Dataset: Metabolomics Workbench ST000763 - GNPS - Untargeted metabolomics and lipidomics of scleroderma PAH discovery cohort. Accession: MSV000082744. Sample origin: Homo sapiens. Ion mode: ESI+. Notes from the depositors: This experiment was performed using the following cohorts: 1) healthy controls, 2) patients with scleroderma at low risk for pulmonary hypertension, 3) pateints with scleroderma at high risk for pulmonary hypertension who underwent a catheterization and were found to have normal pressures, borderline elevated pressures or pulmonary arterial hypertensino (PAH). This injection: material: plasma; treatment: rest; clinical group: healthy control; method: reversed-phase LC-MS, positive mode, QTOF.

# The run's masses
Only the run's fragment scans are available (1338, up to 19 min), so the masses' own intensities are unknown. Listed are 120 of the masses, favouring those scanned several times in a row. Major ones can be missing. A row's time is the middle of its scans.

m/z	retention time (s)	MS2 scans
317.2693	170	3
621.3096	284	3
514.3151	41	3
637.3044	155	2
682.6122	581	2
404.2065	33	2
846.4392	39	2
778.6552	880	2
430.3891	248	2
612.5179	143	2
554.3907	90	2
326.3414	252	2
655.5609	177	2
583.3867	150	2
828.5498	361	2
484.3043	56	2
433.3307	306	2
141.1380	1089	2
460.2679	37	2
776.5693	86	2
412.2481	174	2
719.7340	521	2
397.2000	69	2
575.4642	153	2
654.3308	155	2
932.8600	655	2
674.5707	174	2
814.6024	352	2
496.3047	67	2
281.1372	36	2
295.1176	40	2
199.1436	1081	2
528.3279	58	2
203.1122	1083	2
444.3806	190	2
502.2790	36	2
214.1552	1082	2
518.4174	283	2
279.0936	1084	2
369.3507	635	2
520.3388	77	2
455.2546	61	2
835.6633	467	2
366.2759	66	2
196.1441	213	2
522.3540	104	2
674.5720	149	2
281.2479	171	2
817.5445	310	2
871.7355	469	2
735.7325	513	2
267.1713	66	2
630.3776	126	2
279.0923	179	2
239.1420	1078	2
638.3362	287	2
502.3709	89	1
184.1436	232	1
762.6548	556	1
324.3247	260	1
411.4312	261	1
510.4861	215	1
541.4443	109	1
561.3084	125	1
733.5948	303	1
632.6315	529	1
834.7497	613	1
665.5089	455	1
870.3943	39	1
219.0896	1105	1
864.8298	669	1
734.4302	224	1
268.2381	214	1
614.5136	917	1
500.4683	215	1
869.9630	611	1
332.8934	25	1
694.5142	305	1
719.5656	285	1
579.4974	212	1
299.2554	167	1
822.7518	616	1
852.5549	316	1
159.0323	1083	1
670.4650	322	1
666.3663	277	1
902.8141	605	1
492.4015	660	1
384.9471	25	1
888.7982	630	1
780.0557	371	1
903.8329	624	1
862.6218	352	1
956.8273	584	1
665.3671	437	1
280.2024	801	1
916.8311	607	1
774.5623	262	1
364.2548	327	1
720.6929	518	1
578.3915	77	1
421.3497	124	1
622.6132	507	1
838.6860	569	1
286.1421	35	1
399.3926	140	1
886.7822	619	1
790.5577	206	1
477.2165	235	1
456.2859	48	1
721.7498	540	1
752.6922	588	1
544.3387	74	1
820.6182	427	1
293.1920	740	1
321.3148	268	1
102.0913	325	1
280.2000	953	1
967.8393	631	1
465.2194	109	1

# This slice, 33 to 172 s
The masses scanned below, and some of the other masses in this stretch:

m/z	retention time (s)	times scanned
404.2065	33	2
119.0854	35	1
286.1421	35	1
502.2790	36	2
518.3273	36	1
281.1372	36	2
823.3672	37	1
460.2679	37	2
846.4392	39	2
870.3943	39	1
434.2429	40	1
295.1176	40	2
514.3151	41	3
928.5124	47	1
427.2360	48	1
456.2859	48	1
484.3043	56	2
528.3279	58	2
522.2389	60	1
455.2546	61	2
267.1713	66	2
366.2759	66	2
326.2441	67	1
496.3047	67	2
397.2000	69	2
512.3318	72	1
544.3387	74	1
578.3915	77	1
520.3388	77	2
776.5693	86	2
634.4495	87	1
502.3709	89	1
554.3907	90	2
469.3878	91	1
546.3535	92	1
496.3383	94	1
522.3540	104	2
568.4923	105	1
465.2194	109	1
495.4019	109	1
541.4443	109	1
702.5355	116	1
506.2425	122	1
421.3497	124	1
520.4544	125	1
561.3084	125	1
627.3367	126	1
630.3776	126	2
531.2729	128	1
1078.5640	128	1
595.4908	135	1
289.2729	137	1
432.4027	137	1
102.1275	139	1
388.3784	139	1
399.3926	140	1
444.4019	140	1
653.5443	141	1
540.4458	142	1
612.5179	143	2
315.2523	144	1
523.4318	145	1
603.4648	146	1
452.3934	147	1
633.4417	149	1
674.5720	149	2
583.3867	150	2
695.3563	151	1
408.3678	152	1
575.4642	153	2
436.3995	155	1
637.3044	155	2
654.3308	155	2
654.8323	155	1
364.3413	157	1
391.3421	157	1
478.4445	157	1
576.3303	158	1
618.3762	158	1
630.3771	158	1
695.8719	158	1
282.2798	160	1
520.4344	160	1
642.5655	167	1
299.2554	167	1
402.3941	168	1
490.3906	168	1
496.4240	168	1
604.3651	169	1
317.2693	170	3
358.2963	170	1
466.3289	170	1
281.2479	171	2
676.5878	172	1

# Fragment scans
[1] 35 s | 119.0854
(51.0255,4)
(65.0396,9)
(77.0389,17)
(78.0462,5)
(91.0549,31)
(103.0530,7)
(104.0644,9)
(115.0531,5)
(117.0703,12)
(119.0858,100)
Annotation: Composition C9H11+; not identified further. May be an in-source fragment. Confidence 1.00.
Peak assignments: 65.0396 = C5H5+ (loss of C4H6) | 77.0389 = C6H5+ (loss of C3H6) | 78.0462 = C6H6+• | 91.0549 = C7H7+ (loss of C2H4) | 119.0858 = C9H11+ precursor

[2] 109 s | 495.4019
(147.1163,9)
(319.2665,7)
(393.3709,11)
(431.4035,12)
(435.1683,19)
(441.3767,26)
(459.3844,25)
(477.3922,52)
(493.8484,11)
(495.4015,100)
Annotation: Composition C30H55O5+; not identified further. Confidence 0.91.
Peak assignments: 147.1163 = C11H15+ | 393.3709 = C26H49O2+ (loss of C4H6O3) | 459.3844 = C30H51O3+ (loss of 2 H2O) | 477.3922 = C30H53O4+ (loss of H2O) | 495.4015 = C30H55O5+ precursor

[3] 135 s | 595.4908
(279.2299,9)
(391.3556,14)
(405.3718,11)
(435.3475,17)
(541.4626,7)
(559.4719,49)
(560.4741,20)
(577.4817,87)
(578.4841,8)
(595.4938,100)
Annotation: C36H67O6+; most likely C36H66O6 as [M+H]+. No structure assigned. Confidence 0.87.
Peak assignments: 391.3556 = C26H47O2+ | 405.3718 = C27H49O2+ (loss of C9H18O4) | 435.3475 = C27H47O4+ (loss of C9H20O2) | 541.4626 = C36H61O3+ (loss of 3 H2O) | 559.4719 = C36H63O4+ (loss of 2 H2O) | 577.4817 = C36H65O5+ (loss of H2O) | 595.4938 = C36H67O6+ precursor

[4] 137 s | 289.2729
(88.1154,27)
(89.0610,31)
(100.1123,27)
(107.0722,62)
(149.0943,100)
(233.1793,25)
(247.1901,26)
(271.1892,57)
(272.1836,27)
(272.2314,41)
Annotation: Best ion formula, uncertain: C17H37O3+. A better scan would help confirm this.

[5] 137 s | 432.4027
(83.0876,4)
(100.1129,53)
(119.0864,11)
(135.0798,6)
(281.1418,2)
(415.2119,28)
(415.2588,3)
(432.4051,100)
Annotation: Best ion formula, uncertain: C25H54NO4+. Confidence 0.58.
Peak assignments: 100.1129 = C6H14N+ | 119.0864 = C9H11+ | 135.0798 = C9H11O+ | 432.4051 = C25H54NO4+ precursor

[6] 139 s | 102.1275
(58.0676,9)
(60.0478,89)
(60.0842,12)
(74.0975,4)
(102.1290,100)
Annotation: Best ion formula, uncertain: C6H16N+.

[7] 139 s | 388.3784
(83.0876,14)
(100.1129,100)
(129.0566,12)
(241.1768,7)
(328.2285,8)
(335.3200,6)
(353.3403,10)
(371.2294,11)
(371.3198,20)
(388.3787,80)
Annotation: Best ion formula, uncertain: C23H50NO3+. Confidence 0.64.
Peak assignments: 100.1129 = C6H14N+ | 353.3403 = C23H45O2+ (loss of H2O + NH3) | 388.3787 = C23H50NO3+ precursor

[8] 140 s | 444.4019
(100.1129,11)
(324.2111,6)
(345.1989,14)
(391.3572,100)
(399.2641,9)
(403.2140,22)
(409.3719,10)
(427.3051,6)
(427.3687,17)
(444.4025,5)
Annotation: C26H54NO4+; most likely C26H50O4 as [M+NH4]+. No structure assigned. Confidence 0.73. Likely class: Fatty Acyls. A better scan would help confirm this.
Peak assignments: 391.3572 = C26H47O2+ (loss of 2 H2O + NH3) | 444.4025 = C26H54NO4+ precursor

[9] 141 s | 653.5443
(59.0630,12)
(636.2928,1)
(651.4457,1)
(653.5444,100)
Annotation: Best ion formula, uncertain: C38H73N2O6+. This ion alone may not settle the call.

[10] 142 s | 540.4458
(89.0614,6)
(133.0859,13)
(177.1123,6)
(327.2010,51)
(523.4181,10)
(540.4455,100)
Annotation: C28H62NO8+; most likely C28H58O8 as [M+NH4]+. No structure assigned. Confidence 0.87.
Peak assignments: 327.2010 = C14H31O8+ | 523.4181 = C28H59O8+ (loss of NH3) | 540.4455 = C28H62NO8+ precursor
Possible structures for C28H58O8 [M+NH4]+ (probability): CCCCCCCCCCCCCCOCCOCCOCCOCCOCCOCCOCCO: 0.26 | CCCCCCCCCCCCC(C)OCCOCCOCCOCCOCCOCCOCCO (in silico): 0.06 | other: 0.68

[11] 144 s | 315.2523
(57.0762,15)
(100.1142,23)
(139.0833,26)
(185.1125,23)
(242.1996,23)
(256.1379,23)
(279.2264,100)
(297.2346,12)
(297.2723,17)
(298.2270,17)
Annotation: Best ion formula, uncertain: C18H35O4+. Much of the strong signal is not assigned to this ion.

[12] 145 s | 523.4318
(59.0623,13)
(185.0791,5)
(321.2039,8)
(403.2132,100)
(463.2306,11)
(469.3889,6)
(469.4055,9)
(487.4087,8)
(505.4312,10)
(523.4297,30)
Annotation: Best ion formula, uncertain: C32H59O5+. A better scan would help confirm this.

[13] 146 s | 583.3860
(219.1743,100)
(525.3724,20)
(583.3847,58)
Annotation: Best ion formula, uncertain: C33H51N4O5+. Confidence 0.57.
Peak assignments: 219.1743 = C15H23O+ | 525.3724 = C32H49N2O4+ (loss of CH2N2O) | 583.3847 = C33H51N4O5+ precursor
Possible structures for C33H47N3O5 [M+NH4]+ (probability): CC(C)(C)c1cc(Cn2c(=O)[nH]c(=O)n(Cc3cc(C(C)(C)C)c(O)c(C(C)(C)C)c3)c2=O)cc(C(C)(C)C)c1O: 0.46 | other: 0.54

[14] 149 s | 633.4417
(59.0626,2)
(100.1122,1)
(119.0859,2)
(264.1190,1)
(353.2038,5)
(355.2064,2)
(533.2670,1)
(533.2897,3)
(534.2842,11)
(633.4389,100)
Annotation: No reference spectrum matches. No formula scored well. Low-mass fragments fit 119.0859 C9H11+, 100.1122 C6H14N+.

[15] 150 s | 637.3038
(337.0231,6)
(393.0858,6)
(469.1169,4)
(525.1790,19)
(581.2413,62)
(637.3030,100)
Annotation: Best ion formula, uncertain: C33H51O8P2+. This ion alone may not settle the call. Confidence 0.73.
Peak assignments: 337.0231 = C11H15O8P2+ | 393.0858 = C15H23O8P2+ | 469.1169 = C21H27O8P2+ (loss of C12H24) | 525.1790 = C25H35O8P2+ (loss of C8H16) | 581.2413 = C29H43O8P2+ (loss of C4H8) | 637.3030 = C33H51O8P2+ precursor

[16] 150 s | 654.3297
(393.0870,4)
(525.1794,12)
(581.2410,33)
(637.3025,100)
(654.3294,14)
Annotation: Best ion formula, uncertain: C33H54NO8P2+. Confidence 0.51.
Peak assignments: 393.0870 = C15H23O8P2+ | 525.1794 = C25H35O8P2+ (loss of C8H19N) | 581.2410 = C29H43O8P2+ (loss of C4H11N) | 637.3025 = C33H51O8P2+ (loss of NH3) | 654.3294 = C33H54NO8P2+ precursor
Possible structures for C33H50O8P2 [M+NH4]+ (probability): CC(C)(C)c1ccc(OP2(=O)OCC3(CO2)COP(=O)(Oc2ccc(C(C)(C)C)cc2C(C)(C)C)OC3)c(C(C)(C)C)c1: 0.38 | other: 0.62

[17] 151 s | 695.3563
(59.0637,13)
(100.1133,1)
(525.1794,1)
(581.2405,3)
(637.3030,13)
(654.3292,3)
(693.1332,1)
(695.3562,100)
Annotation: Best ion formula, uncertain: C35H57N2O8P2+. This ion alone may not settle the call. Confidence 0.70.
Peak assignments: 525.1794 = C25H35O8P2+ (loss of C10H22N2) | 581.2405 = C29H43O8P2+ (loss of C6H14N2) | 637.3030 = C33H51O8P2+ (loss of C2H6N2) | 654.3292 = C33H54NO8P2+ (loss of C2H3N) | 695.3562 = C35H57N2O8P2+ precursor

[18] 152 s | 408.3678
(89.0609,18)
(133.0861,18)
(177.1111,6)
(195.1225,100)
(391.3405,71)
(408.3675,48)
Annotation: Tentatively 2-[2-[2-(2-tetradecoxyethoxy)ethoxy]ethoxy]ethanol, CCCCCCCCCCCCCCOCCOCCOCCOCCO or a related isomer (C22H46O5, [M+NH4]+). Confidence 0.51.
Peak assignments: 195.1225 = C8H19O5+ | 391.3405 = C22H47O5+ (loss of NH3) | 408.3675 = C22H50NO5+ precursor

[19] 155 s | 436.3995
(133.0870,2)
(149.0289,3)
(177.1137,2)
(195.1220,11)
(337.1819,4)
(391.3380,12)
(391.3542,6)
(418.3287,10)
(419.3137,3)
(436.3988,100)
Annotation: Best ion formula, uncertain: C24H54NO5+. A better scan would help confirm this.

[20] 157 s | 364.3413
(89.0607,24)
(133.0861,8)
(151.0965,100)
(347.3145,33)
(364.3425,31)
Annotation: Likely 2-[2-(2-tetradecoxyethoxy)ethoxy]ethanol, CCCCCCCCCCCCCCOCCOCCOCCO or a close isomer (C20H42O4, [M+NH4]+). Confidence 0.72.
Peak assignments: 151.0965 = C6H15O4+ | 347.3145 = C20H43O4+ (loss of NH3) | 364.3425 = C20H46NO4+ precursor

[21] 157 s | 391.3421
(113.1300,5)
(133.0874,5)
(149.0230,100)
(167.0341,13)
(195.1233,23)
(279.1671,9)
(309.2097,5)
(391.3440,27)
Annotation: Composition C22H47O5+; not identified further. A better scan would help confirm this.

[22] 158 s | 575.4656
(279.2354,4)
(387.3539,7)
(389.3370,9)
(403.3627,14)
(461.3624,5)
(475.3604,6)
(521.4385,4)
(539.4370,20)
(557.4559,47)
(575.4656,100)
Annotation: Best ion formula, uncertain: C36H63O5+. A better scan would help confirm this.

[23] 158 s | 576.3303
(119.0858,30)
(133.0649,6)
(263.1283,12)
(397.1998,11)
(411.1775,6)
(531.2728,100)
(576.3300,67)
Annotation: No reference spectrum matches. Ranked ion formulas (unconfirmed): C28H51NO9P+, score 0.14. Mass differences fit C2H7N to 531.2728. Low-mass fragments fit 119.0858 C9H11+.

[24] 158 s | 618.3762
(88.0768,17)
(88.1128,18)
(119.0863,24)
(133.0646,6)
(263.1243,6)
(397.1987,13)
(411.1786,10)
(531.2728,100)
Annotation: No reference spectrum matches. No formula scored well. Low-mass fragments fit 119.0863 C9H11+, 88.1128 C5H14N+, 88.0768 C4H10NO+.

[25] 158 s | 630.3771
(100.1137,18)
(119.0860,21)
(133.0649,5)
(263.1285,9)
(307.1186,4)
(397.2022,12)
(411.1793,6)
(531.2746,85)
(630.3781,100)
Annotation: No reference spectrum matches. Ranked ion formulas (unconfirmed): C39H52NO6+, score 0.16. Low-mass fragments fit 119.0860 C9H11+.

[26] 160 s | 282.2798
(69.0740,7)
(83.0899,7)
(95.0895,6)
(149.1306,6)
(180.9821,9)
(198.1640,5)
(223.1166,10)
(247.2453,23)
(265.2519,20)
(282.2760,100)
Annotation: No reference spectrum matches. No formula scored well.

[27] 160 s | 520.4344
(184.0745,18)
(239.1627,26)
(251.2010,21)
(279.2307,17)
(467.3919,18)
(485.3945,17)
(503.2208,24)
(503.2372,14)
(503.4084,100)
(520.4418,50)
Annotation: Best ion formula, uncertain: C32H58NO4+. The call may need more than this one scan. Confidence 0.50.
Peak assignments: 251.2010 = C16H27O2+ | 279.2307 = C18H31O2+ | 467.3919 = C32H51O2+ (loss of 2 H2O + NH3) | 503.4084 = C32H55O4+ (loss of NH3) | 520.4418 = C32H58NO4+ precursor

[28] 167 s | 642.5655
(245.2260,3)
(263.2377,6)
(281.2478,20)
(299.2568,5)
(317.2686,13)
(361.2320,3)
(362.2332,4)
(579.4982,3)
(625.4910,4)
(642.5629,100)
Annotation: Best ion formula, uncertain: C38H76NO6+. Confidence 0.62.
Peak assignments: 245.2260 = C18H29+ | 263.2377 = C18H31O+ | 281.2478 = C18H33O2+ | 299.2568 = C18H35O3+ | 317.2686 = C18H37O4+ | 579.4982 = C36H67O5+ | 642.5629 = C38H76NO6+ precursor
Possible structures for C38H72O6 [M+NH4]+ (probability): 4,7-di(decanoyloxy)octyl decanoate, CCCCCCCCCC(=O)OCCCC(CCC(C)OC(=O)CCCCCCCCC)OC(=O)CCCCCCCCC: 0.07 | octyl 9,10-di(hexanoyloxy)octadecanoate, CCCCCCCCOC(=O)CCCCCCCC(OC(=O)CCCCC)C(CCCCCCCC)OC(=O)CCCCC: 0.04 | other: 0.89

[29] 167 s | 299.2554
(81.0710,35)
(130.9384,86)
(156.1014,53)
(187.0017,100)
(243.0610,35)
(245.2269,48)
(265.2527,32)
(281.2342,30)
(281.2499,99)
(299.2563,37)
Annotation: Best ion formula, uncertain: C18H35O3+. A better scan would help confirm this.

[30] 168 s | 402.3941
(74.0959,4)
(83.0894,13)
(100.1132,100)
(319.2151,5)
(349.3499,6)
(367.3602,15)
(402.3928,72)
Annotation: Best ion formula, uncertain: C24H52NO3+. A better scan would help confirm this. Confidence 0.77.
Peak assignments: 74.0959 = C4H12N+ | 100.1132 = C6H14N+ | 402.3928 = C24H52NO3+ precursor
Possible structures (probability): 24-hydroxytetracosanoate, O=C(O)CCCCCCCCCCCCCCCCCCCCCCCO as [M+NH4]+: 0.11 | CC(C)CN(C)COC(C)CC(OC(C)(C)CCOC(C)C(C)C)C(C)(C)C as [M+H]+: 0.11 | 5-hydroxytetracosanoic acid, CCCCCCCCCCCCCCCCCCCC(O)CCCC(=O)O as [M+NH4]+: 0.05 | hydroxytetracosanoate, CCCCCCCCCCCCCCCCCCCCCCC(O)C(=O)O as [M+NH4]+: 0.03 | other: 0.70

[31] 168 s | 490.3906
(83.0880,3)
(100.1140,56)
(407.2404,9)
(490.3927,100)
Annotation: Best ion formula, uncertain: C30H52NO4+. A better scan would help confirm this.

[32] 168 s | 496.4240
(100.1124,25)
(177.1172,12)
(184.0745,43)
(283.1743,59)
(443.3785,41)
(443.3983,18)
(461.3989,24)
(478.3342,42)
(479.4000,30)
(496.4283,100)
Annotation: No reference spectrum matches. No formula scored well. Mass differences fit NH3 to 479.4000. Low-mass fragments fit 100.1124 C6H14N+.

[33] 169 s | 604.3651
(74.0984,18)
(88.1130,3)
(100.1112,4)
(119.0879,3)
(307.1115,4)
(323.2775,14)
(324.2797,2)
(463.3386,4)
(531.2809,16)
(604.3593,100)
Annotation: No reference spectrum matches. No formula scored well. Low-mass fragments fit 100.1112 C6H14N+, 88.1130 C5H14N+.

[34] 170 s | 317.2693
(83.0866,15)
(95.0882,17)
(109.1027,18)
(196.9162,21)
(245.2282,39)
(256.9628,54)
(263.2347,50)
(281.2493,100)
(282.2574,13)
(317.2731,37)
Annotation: Tentatively 9,10-Dihydroxystearic acid, CCCCCCCCC(O)C(O)CCCCCCCC(=O)O or a related isomer (C18H36O4, [M+H]+).

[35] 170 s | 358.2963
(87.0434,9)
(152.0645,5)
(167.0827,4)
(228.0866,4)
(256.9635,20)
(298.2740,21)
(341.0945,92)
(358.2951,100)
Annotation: Best ion formula, uncertain: C20H40NO4+.

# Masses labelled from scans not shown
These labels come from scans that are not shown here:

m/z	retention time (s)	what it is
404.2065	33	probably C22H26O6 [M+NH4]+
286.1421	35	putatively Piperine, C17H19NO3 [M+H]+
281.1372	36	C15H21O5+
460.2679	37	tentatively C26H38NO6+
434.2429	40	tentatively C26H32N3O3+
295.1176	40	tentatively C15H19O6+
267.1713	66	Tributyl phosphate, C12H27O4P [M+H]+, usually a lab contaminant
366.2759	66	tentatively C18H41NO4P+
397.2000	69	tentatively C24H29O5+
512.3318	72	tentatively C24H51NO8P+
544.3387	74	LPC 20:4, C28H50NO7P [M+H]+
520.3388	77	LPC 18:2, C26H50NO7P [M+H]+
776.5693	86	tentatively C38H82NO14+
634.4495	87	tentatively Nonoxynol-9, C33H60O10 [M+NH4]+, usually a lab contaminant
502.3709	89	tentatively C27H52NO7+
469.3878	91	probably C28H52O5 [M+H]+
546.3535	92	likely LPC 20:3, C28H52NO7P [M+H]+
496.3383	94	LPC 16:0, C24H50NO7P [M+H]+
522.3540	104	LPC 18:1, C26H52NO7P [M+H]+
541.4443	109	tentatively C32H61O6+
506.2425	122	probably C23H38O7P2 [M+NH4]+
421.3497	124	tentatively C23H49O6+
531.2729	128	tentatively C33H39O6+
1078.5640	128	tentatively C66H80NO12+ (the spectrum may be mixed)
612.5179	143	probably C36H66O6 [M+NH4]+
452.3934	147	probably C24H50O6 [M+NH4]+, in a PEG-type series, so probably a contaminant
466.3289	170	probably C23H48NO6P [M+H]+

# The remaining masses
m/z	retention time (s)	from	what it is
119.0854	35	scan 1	C9H11+
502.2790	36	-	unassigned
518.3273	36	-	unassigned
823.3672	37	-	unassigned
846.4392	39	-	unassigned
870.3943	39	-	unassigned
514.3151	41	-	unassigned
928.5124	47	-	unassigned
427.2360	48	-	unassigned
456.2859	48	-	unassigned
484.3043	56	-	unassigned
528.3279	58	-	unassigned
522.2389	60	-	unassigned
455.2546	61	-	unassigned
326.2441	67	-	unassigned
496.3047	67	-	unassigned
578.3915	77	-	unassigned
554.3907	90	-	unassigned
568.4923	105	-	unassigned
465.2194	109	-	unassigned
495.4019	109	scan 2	C30H55O5+
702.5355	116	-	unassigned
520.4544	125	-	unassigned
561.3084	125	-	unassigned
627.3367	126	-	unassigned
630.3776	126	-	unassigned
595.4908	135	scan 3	probably C36H66O6 [M+H]+
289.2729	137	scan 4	tentatively C17H37O3+
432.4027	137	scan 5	tentatively C25H54NO4+
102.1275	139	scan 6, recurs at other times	tentatively C6H16N+ (perhaps background, or a peak's tail)
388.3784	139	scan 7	tentatively C23H50NO3+
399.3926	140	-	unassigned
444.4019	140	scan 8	probably C26H50O4 [M+NH4]+
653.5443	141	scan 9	tentatively C38H73N2O6+
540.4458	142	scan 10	probably C28H58O8 [M+NH4]+, in a PEG-type series, so probably a contaminant
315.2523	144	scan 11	tentatively C18H35O4+ (the spectrum may be mixed)
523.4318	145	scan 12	tentatively C32H59O5+
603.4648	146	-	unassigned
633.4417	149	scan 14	unassigned
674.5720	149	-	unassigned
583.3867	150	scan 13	tentatively C33H51N4O5+
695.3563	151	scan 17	tentatively C35H57N2O8P2+
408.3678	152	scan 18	tentatively 2-[2-[2-(2-tetradecoxyethoxy)ethoxy]ethoxy]ethanol or an isomer, C22H46O5 [M+NH4]+, usually a lab contaminant
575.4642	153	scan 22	tentatively C36H63O5+
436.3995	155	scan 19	tentatively C24H54NO5+
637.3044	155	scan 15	tentatively C33H51O8P2+
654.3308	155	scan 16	tentatively C33H54NO8P2+
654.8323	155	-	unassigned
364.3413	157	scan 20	likely 2-[2-(2-tetradecoxyethoxy)ethoxy]ethanol or an isomer, C20H42O4 [M+NH4]+, usually a lab contaminant
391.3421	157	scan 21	probably C22H47O5+
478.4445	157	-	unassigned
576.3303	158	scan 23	unassigned
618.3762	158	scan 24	unassigned
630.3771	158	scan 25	unassigned
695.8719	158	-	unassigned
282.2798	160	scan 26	unassigned
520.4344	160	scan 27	tentatively C32H58NO4+
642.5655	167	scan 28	tentatively C38H76NO6+
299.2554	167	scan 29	tentatively C18H35O3+
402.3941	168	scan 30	tentatively C24H52NO3+
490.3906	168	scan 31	tentatively C30H52NO4+
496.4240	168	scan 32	unassigned
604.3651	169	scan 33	unassigned
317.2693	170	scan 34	tentatively 9,10-Dihydroxystearic acid or an isomer, C18H36O4 [M+H]+
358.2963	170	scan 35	tentatively C20H40NO4+
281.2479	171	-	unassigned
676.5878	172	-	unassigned